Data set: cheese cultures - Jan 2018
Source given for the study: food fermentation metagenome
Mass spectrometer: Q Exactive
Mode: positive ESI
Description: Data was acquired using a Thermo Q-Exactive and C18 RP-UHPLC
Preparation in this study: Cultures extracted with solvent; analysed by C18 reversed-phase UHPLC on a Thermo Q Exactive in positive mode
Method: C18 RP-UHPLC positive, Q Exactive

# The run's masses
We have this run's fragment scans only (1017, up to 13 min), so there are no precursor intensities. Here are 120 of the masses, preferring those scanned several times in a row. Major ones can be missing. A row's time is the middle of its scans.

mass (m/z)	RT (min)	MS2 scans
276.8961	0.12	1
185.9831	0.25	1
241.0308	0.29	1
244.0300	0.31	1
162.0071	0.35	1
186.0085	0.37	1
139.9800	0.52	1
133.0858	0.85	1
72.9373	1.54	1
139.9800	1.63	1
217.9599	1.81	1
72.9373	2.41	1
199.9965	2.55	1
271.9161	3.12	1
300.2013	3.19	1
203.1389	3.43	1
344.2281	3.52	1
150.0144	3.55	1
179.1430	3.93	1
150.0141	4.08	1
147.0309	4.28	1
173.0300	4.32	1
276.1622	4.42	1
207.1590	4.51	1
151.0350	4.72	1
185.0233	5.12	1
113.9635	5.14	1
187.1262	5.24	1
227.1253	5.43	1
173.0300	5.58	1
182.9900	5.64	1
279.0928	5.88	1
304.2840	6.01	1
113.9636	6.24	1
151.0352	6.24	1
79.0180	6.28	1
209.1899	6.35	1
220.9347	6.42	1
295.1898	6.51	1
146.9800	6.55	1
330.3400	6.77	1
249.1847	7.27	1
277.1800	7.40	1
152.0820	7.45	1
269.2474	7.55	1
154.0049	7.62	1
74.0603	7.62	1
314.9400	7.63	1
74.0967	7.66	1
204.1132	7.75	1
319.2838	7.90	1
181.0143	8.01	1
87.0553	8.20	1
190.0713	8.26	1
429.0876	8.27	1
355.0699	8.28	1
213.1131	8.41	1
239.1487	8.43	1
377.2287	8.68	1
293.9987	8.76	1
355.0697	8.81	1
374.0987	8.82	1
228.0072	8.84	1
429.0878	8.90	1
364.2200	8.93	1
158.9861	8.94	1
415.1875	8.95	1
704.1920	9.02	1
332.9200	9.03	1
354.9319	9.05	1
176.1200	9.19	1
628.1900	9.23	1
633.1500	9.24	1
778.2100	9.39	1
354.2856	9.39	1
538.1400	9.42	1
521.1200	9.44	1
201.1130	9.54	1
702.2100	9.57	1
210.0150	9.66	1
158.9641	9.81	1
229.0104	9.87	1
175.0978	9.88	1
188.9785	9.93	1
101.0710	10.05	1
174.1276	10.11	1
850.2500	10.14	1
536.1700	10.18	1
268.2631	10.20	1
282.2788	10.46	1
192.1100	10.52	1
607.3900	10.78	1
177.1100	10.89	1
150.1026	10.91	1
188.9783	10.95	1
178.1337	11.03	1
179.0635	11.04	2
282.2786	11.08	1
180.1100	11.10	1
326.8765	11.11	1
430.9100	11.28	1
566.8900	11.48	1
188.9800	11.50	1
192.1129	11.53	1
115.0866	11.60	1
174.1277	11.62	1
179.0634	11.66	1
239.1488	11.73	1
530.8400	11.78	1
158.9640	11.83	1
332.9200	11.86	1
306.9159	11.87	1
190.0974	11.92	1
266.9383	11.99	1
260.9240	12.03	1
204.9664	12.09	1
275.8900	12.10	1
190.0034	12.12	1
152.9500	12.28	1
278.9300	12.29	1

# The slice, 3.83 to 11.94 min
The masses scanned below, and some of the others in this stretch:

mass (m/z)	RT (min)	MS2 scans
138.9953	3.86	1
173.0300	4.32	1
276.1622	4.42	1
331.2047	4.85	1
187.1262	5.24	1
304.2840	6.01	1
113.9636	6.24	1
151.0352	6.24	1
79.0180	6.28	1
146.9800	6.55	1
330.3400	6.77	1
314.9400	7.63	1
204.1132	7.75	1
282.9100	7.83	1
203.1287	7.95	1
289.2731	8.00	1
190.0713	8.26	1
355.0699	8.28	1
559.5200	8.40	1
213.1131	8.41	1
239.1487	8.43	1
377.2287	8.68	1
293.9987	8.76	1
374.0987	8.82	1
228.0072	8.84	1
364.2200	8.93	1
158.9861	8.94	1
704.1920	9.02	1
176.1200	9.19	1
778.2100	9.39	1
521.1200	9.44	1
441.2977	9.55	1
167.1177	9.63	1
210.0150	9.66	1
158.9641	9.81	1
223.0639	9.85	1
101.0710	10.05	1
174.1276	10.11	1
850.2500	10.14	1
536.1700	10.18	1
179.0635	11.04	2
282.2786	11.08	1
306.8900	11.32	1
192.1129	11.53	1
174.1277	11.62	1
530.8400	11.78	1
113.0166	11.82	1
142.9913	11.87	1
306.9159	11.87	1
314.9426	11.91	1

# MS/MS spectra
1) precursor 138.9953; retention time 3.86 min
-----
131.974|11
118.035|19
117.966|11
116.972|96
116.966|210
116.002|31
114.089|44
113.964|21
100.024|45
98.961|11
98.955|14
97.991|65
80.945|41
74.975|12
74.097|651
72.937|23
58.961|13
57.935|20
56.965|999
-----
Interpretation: Reads as inorganic or metal-containing ion.

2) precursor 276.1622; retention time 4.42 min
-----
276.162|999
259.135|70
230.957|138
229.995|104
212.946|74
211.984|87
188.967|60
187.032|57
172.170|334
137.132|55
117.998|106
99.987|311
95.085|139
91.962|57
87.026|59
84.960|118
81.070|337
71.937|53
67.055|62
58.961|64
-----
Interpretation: Precursor loses NH3 to 259.135. No formula scored well. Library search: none.

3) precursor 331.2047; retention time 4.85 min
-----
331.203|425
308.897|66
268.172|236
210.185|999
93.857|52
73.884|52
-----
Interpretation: The ion is C16H31N2O3S+. This scan alone may not settle the call.
Peak assignments:
  331.203: precursor
  268.172: C15H26NOS+ (CH5NO2 lost)
  210.185: C13H24NO+

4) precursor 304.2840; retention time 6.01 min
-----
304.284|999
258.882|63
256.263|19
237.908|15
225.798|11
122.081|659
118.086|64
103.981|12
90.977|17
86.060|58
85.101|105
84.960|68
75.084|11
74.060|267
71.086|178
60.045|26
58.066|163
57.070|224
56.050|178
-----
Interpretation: Tentatively N,N-bis(2-hydroxyethyl)tridecan-1-amine oxide, CCCCCCCCCCCCC[N+]([O-])(CCO)CCO or a related isomer (C17H37NO3, [M+H]+).
Peak assignments:
  304.284: precursor
  122.081: C4H12NO3+
  118.086: C5H12NO2+
  86.060: C4H8NO+
  85.101: C6H13+
  74.060: C3H8NO+
  71.086: C5H11+
  58.066: C3H8N+
  57.070: C4H9+
  56.050: C3H6N+

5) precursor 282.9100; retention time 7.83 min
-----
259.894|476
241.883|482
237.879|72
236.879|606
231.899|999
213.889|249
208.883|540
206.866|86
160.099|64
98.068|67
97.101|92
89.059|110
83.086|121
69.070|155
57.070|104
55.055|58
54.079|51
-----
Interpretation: Reads as inorganic or metal-containing ion.

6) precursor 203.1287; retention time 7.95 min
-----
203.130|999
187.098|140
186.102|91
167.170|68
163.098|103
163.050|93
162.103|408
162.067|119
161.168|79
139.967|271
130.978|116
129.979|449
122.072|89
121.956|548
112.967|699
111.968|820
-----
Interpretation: Ion formula probably C11H15N4+. This spectrum alone may not be enough to confirm it. Some main peaks are unassigned, so the spectrum may be mixed.

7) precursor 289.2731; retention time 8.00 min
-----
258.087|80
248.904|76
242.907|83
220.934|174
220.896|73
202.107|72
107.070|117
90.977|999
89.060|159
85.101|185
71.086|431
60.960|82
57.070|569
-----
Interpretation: C17H37O3+; most likely C17H36O3 as [M+H]+. No structure assigned.
Peak assignments:
  107.070: C4H11O3+
  85.101: C6H13+
  71.086: C5H11+
  57.070: C4H9+

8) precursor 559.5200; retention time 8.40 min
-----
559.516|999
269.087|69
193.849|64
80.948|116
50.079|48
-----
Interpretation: Ion formula probably C34H68N2NaO2+. This ion alone may not settle the call.

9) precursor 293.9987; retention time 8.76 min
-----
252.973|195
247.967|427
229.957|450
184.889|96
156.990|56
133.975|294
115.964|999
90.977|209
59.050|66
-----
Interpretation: Reads as inorganic or metal-containing ion.

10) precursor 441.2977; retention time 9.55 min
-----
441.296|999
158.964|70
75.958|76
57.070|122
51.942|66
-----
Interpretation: Ion formula probably C26H42NaO4+. This scan alone may not settle the call.

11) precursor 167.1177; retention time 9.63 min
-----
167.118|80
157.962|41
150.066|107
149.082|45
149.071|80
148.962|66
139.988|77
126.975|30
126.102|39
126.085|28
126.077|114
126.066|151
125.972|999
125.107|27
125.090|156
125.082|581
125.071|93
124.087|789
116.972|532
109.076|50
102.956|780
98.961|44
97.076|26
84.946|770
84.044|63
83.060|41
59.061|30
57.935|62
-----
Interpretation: No formula scored well. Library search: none.

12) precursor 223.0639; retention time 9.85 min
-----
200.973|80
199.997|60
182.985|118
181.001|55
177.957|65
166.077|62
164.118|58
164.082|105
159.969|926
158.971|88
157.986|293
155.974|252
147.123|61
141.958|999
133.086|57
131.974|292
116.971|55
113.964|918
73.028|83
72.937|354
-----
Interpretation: Reads as inorganic or metal-containing ion.

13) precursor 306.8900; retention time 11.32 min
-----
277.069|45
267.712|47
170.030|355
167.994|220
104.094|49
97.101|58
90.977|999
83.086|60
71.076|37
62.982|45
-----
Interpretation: No formula scored well. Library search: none.

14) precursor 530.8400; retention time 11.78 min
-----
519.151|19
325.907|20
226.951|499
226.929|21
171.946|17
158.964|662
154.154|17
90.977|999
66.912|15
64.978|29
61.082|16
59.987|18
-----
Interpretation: Probably not a sample metabolite as such: salt cluster ion, C5H9O12Cl2Na7K+.

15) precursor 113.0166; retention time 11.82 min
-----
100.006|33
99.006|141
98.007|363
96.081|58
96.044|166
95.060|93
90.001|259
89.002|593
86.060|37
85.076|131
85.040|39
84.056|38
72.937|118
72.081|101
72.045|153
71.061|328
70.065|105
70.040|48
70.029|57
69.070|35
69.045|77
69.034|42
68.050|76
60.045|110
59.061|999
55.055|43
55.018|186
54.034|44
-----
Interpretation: No formula scored well. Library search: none.

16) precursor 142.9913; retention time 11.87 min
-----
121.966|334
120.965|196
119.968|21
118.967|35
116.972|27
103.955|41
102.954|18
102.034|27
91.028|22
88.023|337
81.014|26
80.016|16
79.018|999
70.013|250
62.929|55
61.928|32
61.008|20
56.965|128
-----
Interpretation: Reads as inorganic or metal-containing ion.

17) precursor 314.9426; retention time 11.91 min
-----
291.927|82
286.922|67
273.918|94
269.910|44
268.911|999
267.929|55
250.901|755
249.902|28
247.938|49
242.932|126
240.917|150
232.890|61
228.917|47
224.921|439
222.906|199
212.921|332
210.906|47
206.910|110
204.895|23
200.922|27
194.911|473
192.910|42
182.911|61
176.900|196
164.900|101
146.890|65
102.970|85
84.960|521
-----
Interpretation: Reads as inorganic or metal-containing ion.

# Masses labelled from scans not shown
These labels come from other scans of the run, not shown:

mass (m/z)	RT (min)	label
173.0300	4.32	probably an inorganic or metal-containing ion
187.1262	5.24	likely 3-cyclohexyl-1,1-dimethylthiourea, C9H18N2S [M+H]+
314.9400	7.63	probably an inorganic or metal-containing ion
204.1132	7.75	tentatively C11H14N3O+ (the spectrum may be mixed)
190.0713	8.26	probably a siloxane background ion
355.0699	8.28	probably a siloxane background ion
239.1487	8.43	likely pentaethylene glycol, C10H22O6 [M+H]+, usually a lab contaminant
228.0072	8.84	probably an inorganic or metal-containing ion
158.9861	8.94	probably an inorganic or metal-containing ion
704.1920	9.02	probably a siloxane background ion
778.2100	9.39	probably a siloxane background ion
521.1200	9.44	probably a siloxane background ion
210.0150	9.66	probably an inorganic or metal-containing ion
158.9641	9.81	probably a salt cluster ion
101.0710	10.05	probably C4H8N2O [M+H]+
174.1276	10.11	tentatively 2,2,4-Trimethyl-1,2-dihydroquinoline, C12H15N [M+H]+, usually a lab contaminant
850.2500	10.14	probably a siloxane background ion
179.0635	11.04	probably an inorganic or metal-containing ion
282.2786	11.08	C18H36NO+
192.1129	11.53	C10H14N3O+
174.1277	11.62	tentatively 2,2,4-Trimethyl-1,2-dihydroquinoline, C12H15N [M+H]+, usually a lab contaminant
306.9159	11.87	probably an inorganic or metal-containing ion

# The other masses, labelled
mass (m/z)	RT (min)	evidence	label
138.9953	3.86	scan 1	probably an inorganic or metal-containing ion
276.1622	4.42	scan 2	no label
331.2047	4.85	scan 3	probably C16H31N2O3S+
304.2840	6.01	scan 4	tentatively N,N-bis(2-hydroxyethyl)tridecan-1-amine oxide or an isomer, C17H37NO3 [M+H]+, usually a lab contaminant
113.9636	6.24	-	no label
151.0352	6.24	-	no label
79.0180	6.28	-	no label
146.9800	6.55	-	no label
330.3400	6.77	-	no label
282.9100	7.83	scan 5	probably an inorganic or metal-containing ion
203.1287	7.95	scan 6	tentatively C11H15N4+ (the spectrum may be mixed)
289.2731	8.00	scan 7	probably C17H36O3 [M+H]+
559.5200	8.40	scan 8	tentatively C34H68N2NaO2+
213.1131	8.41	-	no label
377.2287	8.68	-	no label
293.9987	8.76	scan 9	probably an inorganic or metal-containing ion
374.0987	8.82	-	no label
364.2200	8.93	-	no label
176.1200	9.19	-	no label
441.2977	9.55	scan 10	tentatively C26H42NaO4+
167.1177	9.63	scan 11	no label
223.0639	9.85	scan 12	probably an inorganic or metal-containing ion
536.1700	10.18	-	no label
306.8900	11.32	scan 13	no label
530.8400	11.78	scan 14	probably a salt cluster ion
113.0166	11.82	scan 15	no label
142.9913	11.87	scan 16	probably an inorganic or metal-containing ion
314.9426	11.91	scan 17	probably an inorganic or metal-containing ion